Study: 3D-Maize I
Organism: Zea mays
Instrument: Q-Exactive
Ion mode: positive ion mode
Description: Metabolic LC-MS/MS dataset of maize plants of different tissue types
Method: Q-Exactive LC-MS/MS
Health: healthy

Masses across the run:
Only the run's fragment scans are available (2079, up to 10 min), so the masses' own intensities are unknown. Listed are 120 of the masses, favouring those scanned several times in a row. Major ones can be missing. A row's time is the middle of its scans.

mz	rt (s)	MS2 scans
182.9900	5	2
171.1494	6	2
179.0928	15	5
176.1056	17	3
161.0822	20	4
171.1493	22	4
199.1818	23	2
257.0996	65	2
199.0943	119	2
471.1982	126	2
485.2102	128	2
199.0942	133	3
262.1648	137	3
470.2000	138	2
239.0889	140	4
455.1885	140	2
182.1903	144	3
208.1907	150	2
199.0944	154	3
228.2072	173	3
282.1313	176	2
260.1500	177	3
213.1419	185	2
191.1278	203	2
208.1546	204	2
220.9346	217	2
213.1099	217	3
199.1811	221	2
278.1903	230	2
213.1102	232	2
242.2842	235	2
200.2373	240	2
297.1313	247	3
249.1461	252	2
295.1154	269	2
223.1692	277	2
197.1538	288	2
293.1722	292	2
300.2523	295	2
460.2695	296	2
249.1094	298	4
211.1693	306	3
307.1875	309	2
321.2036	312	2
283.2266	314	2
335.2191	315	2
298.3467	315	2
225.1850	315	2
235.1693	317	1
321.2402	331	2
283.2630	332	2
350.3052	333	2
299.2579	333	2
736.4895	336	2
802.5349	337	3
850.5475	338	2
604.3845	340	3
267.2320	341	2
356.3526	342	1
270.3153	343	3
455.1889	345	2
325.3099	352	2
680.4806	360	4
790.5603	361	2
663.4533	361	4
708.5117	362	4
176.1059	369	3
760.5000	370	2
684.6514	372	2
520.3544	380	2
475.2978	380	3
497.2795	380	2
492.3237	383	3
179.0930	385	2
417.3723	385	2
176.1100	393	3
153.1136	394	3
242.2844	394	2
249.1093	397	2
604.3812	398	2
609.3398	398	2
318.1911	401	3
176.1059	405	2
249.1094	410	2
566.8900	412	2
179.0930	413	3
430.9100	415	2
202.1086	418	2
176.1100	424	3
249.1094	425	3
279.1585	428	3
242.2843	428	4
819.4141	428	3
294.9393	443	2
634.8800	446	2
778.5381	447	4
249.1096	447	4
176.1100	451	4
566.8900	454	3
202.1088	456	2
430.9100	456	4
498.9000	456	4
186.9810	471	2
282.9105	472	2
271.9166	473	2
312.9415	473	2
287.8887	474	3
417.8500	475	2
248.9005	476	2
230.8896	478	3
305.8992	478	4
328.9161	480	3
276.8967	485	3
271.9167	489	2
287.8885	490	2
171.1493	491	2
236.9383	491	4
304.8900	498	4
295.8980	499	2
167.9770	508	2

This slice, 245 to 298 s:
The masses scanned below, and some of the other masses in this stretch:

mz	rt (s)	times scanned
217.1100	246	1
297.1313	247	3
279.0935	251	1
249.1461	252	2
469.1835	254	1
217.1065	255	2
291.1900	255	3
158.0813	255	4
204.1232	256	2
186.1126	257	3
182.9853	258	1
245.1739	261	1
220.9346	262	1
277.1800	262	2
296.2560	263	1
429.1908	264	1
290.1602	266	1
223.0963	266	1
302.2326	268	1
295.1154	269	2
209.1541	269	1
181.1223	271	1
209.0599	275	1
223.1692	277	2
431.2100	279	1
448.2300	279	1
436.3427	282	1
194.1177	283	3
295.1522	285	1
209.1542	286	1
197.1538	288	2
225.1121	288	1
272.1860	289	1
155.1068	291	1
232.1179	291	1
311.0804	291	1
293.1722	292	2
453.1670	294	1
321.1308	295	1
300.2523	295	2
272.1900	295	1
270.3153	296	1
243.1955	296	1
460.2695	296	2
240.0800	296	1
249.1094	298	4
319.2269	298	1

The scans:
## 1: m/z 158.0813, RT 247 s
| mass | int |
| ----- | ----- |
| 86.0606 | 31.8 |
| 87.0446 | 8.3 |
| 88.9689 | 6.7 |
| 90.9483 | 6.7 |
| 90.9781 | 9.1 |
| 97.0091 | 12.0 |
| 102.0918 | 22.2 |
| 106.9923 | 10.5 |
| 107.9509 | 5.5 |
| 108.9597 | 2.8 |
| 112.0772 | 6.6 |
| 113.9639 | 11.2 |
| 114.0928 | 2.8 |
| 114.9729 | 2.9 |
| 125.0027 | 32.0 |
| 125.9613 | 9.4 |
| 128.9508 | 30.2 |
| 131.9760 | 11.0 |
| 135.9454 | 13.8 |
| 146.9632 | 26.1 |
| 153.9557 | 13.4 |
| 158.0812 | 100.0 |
Ion formula C7H12NO3+; adduct and structure open. Another ion of the same compound would help confirm this.

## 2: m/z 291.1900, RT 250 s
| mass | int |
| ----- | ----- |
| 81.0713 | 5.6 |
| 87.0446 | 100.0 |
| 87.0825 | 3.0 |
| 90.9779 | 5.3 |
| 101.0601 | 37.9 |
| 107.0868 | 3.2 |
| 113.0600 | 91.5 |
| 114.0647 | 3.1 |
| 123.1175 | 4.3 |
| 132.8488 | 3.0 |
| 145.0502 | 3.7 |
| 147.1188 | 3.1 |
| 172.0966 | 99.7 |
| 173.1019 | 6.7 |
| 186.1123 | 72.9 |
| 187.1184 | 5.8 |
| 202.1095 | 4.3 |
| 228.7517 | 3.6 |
Fragments with one fitting formula: 113.0600 C6H9O2+, 101.0601 C5H9O2+, 87.0446 C4H7O2+.

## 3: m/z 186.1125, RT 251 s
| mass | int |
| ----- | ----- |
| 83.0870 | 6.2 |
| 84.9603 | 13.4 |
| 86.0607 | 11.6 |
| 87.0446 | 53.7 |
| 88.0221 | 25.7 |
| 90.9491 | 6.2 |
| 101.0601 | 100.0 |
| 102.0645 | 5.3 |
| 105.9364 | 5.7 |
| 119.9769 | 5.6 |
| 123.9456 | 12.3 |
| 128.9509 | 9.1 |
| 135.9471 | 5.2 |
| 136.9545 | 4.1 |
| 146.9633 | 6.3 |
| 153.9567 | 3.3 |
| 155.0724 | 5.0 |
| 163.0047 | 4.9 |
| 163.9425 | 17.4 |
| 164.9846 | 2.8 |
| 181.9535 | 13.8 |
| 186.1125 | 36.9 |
Ion formula probably C9H16NO3+. Confidence 0.78.
Fragment ions:
186.1125: C9H16NO3+ precursor
101.0601: C5H9O2+ (C4H7NO lost)
87.0446: C4H7O2+ (C5H9NO lost)
86.0607: C4H8NO+ (C5H8O2 lost)

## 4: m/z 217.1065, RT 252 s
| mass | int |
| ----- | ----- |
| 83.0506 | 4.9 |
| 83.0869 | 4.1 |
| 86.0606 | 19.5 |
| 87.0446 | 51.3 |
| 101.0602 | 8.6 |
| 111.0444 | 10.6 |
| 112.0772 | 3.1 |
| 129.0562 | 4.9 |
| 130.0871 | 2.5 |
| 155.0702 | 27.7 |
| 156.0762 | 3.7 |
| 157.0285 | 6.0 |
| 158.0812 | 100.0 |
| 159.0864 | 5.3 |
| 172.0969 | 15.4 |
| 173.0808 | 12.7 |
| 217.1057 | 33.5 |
[M+Na]+ of C9H14N4O; best candidate, uncertain: Azimexon, CC(C)(N1CC1C#N)N1CC1C(N)=O. This spectrum alone may not be enough to confirm it. Confidence 0.54.
Ranked candidates for C9H14N4O [M+Na]+:
54% Azimexon, CC(C)(N1CC1C#N)N1CC1C(N)=O
46% not listed
Fragment ions:
217.1057: C9H14N4NaO+ precursor
173.0808: C7H10N4Na+ (C2H4O lost)
158.0812: C8H11N2Na+•
86.0606: C4H8NO+ (C5H6N3Na lost)

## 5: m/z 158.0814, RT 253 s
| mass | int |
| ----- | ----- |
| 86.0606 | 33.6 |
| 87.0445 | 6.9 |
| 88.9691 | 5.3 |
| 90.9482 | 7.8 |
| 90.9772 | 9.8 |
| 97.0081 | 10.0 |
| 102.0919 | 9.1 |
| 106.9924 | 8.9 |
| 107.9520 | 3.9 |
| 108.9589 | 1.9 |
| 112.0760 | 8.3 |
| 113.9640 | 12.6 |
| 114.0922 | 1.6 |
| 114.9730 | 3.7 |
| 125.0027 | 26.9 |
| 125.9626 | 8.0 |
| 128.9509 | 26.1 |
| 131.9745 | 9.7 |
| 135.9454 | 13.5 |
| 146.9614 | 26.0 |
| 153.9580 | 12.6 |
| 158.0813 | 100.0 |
Ion formula C7H12NO3+; adduct and structure open. Another ion of the same compound would help confirm this.

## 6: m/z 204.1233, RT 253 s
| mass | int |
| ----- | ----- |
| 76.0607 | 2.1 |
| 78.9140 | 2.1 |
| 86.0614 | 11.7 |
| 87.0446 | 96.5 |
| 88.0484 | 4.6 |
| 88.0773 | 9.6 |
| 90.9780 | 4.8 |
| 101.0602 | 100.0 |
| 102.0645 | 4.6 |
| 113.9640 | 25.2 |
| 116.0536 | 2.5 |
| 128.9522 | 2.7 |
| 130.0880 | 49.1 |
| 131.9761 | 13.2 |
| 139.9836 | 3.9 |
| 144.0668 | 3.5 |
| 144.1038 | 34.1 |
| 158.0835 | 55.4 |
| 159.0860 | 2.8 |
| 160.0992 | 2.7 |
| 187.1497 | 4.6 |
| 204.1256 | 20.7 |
Ion formula probably C9H18NO4+. Another ion of the same compound would help confirm this. Confidence 0.73.
Fragment ions:
204.1256: C9H18NO4+ precursor
101.0602: C5H9O2+ (C4H9NO2 lost)
87.0446: C4H7O2+ (C5H11NO2 lost)

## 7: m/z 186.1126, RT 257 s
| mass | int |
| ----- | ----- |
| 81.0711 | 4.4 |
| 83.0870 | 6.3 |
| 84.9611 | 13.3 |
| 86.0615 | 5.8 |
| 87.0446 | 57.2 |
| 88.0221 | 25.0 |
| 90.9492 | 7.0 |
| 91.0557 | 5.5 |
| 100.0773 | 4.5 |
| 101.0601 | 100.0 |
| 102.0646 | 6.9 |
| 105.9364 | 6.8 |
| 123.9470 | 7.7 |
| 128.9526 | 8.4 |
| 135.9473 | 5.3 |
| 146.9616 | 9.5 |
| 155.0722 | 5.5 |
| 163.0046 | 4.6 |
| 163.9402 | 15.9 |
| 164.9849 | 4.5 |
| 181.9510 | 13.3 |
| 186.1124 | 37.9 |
Ion formula probably C9H16NO3+. Confidence 0.78.
Fragment ions:
186.1124: C9H16NO3+ precursor
101.0601: C5H9O2+ (C4H7NO lost)
87.0446: C4H7O2+ (C5H9NO lost)
81.0711: C6H9+ (C3H7NO3 lost)

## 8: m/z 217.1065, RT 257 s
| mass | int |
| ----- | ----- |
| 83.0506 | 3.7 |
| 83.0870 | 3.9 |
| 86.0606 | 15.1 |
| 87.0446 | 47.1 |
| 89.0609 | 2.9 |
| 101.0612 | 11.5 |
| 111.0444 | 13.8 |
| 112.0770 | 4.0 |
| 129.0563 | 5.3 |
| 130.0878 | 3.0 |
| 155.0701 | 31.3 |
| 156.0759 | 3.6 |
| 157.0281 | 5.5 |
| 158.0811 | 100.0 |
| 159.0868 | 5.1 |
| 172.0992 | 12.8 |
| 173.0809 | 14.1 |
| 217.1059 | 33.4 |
[M+Na]+ of C9H14N4O; best candidate, uncertain: Azimexon, CC(C)(N1CC1C#N)N1CC1C(N)=O. This spectrum alone may not be enough to confirm it. Confidence 0.54.
Ranked candidates for C9H14N4O [M+Na]+:
54% Azimexon, CC(C)(N1CC1C#N)N1CC1C(N)=O
46% not listed
Fragment ions:
217.1059: C9H14N4NaO+ precursor
173.0809: C7H10N4Na+ (C2H4O lost)
158.0811: C8H11N2Na+•
86.0606: C4H8NO+ (C5H6N3Na lost)

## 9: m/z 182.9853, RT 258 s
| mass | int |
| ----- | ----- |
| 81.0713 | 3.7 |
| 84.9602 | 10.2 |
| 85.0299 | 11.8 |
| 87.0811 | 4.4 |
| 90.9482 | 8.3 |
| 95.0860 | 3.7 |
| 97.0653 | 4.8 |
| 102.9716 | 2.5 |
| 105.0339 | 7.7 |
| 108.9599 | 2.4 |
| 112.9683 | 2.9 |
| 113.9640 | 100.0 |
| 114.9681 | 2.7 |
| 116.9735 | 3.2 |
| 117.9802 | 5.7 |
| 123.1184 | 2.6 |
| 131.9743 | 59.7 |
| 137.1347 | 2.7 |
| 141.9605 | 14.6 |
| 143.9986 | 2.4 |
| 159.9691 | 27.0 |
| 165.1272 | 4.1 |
Likely inorganic or metal-containing ion. Confidence 0.80.

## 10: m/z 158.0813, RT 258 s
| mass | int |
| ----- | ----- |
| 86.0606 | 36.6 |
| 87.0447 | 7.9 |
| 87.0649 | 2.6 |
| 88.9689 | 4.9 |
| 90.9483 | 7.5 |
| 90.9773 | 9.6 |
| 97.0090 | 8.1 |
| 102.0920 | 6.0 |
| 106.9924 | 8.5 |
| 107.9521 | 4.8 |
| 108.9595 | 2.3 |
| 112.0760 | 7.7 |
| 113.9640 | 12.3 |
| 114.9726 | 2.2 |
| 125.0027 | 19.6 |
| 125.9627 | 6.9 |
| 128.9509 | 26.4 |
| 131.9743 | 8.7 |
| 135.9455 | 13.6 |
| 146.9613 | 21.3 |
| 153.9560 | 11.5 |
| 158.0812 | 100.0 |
Ion formula C7H12NO3+; adduct and structure open. Another ion of the same compound would help confirm this.

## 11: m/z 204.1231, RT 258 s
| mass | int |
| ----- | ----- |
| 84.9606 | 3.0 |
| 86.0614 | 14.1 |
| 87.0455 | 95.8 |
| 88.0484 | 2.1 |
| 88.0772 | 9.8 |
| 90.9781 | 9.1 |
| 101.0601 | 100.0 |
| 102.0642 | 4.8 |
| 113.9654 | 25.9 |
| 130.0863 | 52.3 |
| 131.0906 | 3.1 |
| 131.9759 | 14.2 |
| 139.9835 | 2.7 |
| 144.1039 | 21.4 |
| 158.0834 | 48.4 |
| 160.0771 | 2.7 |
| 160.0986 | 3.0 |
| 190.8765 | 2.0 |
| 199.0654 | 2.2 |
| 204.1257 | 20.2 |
Ion formula probably C9H18NO4+. Another ion of the same compound would help confirm this.

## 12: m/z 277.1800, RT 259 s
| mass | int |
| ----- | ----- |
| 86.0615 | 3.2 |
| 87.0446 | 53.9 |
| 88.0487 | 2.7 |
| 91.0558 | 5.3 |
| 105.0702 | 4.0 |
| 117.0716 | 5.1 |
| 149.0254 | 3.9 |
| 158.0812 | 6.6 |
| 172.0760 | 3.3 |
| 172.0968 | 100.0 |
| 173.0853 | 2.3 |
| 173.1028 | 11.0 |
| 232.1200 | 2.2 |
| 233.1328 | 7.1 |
Ion formula probably C17H25O3+. This scan alone may not settle the call. Much of the strong signal is not assigned to this ion.

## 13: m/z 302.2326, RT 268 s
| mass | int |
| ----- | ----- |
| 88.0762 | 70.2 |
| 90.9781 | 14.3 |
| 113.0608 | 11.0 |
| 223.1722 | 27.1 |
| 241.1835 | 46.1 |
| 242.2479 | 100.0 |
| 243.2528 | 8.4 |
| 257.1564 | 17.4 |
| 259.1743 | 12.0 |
Ion formula C16H32NO4+; adduct and structure open. Confidence 0.99.
Fragment ions:
113.0608: C6H9O2+ (C10H23NO2 lost)
88.0762: C4H10NO+

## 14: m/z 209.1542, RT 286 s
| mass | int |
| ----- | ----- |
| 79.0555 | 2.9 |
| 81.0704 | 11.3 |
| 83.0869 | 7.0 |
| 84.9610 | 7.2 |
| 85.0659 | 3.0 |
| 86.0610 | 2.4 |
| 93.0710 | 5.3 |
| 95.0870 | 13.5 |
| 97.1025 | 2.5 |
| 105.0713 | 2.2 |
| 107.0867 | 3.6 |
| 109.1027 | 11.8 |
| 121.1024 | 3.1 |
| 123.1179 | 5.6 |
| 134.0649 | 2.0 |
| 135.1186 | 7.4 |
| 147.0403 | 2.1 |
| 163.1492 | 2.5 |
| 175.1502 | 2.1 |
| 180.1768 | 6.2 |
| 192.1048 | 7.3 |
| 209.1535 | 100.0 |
Ion formula C13H21O2+; adduct and structure open.

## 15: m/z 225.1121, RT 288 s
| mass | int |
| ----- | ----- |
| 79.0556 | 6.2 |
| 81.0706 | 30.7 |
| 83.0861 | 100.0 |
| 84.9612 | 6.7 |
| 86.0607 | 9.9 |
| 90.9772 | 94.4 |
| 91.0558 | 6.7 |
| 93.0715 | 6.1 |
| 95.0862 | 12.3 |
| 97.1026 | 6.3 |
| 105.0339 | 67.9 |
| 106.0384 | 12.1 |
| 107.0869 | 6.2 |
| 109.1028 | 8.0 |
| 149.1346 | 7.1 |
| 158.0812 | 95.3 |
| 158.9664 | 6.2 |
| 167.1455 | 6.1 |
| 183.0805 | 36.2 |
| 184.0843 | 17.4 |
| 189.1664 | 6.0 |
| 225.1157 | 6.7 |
Ion C12H17O4+, likely [M+H]+ of C12H16O4; structure open. Much of the strong signal is not assigned to this ion.

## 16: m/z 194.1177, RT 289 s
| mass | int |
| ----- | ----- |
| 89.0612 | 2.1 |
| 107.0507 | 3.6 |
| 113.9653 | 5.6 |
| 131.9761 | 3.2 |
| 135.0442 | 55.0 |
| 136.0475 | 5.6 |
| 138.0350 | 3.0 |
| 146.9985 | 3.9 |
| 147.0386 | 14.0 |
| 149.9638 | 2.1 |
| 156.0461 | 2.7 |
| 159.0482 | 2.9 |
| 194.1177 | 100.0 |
Ion formula C11H16NO2+; adduct and structure open. This scan alone may not settle the call. Confidence 0.93.
Fragment ions:
194.1177: C11H16NO2+ precursor
135.0442: C8H7O2+ (C3H9N lost)

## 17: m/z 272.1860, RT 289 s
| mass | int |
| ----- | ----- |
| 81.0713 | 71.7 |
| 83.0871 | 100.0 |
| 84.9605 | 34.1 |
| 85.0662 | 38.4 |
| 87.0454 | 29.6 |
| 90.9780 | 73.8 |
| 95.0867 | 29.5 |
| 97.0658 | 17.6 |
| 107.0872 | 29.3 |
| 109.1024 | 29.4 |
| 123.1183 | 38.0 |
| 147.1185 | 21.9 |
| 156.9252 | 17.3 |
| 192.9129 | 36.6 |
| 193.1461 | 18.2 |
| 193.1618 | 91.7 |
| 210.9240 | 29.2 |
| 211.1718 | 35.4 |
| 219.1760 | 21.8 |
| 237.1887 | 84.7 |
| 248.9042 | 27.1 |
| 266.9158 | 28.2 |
Ion formula probably C14H26NO4+. Much of the strong signal is not assigned to this ion.

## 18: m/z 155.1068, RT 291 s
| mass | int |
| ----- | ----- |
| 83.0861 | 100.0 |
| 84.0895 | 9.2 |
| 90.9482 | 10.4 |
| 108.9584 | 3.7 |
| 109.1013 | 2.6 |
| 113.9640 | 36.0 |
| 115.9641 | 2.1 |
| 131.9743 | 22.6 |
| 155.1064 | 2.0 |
Ion formula C9H15O2+; adduct and structure open. Confidence 0.97.
Ranked candidates for C9H14O2 [M+H]+:
21% [(E)-hex-3-enyl] prop-2-enoate, C=CC(=O)OCCC=CCC
79% not listed
Fragment ions:
155.1064: C9H15O2+ precursor
83.0861: C6H11+ (C3H4O2 lost)

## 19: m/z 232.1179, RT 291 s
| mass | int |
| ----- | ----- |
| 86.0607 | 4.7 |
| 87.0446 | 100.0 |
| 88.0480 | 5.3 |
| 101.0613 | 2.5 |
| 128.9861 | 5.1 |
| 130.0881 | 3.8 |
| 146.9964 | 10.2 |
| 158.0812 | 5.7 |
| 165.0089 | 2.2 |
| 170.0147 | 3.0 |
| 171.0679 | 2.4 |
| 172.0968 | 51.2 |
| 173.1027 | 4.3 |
[M+H]+ of C10H17NO5; best candidate, uncertain: 2-[acetyl(2-acetyloxyethyl)amino]ethyl acetate, CC(=O)OCCN(CCOC(C)=O)C(C)=O. Confidence 0.52. Class: Carboxylic acids and derivatives.
Ranked candidates for C10H17NO5 [M+H]+:
52% 2-[acetyl(2-acetyloxyethyl)amino]ethyl acetate, CC(=O)OCCN(CCOC(C)=O)C(C)=O
48% not listed
Fragment ions:
172.0968: C8H14NO3+ (C2H4O2 lost)
158.0812: C7H12NO3+ (C3H6O2 lost)
87.0446: C4H7O2+ (C6H11NO3 lost)
86.0607: C4H8NO+ (C6H10O4 lost)

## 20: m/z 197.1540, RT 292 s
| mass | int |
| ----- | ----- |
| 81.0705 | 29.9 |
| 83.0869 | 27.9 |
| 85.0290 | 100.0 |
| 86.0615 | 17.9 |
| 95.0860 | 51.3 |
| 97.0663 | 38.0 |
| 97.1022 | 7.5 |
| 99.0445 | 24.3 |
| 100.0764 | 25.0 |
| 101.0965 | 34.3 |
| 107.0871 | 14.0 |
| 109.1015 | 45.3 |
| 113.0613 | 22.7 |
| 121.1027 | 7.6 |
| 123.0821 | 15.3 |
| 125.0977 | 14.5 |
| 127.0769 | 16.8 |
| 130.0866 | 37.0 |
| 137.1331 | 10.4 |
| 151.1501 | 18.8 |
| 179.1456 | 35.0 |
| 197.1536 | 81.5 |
Ion formula C12H21O2+; adduct and structure open. Confidence 0.99.
Fragment ions:
197.1536: C12H21O2+ precursor
137.1331: C10H17+ (C2H4O2 lost)
109.1015: C8H13+ (C4H8O2 lost)
101.0965: C6H13O+ (C6H8O lost)
99.0445: C5H7O2+ (C7H14 lost)
97.1022: C7H13+ (C5H8O2 lost)
95.0860: C7H11+ (C5H10O2 lost)
85.0290: C4H5O2+ (C8H16 lost)
81.0705: C6H9+ (C6H12O2 lost)

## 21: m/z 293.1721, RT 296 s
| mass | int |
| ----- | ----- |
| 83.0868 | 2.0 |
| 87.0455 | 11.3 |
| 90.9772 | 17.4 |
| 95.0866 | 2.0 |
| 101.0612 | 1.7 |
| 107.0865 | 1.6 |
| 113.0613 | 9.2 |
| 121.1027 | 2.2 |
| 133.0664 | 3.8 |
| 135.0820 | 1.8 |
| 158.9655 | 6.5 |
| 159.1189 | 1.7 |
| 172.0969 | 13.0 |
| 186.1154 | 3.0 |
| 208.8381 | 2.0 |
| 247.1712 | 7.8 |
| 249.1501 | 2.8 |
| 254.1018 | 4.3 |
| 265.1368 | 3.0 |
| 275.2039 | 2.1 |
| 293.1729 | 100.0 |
Fragments with one fitting formula: 107.0865 C8H11+, 95.0866 C7H11+.

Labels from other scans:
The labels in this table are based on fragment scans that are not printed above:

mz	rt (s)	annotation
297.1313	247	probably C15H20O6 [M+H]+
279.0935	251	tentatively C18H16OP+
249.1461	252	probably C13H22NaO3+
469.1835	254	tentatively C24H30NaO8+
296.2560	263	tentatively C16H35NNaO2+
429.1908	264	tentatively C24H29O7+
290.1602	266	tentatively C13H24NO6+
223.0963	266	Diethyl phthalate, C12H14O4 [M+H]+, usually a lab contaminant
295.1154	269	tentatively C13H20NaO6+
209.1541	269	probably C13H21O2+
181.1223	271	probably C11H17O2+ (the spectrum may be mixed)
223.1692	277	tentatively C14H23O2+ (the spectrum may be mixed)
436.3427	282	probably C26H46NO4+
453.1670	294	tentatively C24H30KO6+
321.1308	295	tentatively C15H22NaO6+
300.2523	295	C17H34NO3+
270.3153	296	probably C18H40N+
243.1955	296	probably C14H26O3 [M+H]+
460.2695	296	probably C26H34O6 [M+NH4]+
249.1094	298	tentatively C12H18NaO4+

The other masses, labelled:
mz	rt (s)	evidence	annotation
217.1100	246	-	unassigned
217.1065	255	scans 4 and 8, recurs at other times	tentatively Azimexon, C9H14N4O [M+Na]+ (perhaps background, or a peak's tail)
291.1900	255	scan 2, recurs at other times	unassigned (perhaps background, or a peak's tail)
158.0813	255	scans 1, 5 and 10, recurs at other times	probably C7H12NO3+ (perhaps background, or a peak's tail)
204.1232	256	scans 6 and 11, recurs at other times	tentatively C9H18NO4+ (perhaps background, or a peak's tail)
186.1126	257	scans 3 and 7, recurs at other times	tentatively C9H16NO3+ (perhaps background, or a peak's tail)
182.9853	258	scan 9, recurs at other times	probably an inorganic or metal-containing ion (perhaps background, or a peak's tail)
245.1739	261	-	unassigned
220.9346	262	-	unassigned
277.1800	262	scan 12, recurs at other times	tentatively C17H25O3+ (the spectrum may be mixed) (perhaps background, or a peak's tail)
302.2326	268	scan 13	C16H32NO4+
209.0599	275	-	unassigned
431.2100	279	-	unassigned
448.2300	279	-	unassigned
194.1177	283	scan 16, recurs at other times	probably C11H16NO2+ (perhaps background, or a peak's tail)
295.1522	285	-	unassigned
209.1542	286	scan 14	probably C13H21O2+
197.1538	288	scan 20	C12H21O2+
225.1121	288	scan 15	probably C12H16O4 [M+H]+ (the spectrum may be mixed)
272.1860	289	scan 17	tentatively C14H26NO4+ (the spectrum may be mixed)
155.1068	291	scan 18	C9H15O2+
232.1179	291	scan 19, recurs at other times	tentatively 2-[acetyl(2-acetyloxyethyl)amino]ethyl acetate, C10H17NO5 [M+H]+, usually a lab contaminant (perhaps background, or a peak's tail)
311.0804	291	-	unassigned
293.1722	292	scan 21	unassigned
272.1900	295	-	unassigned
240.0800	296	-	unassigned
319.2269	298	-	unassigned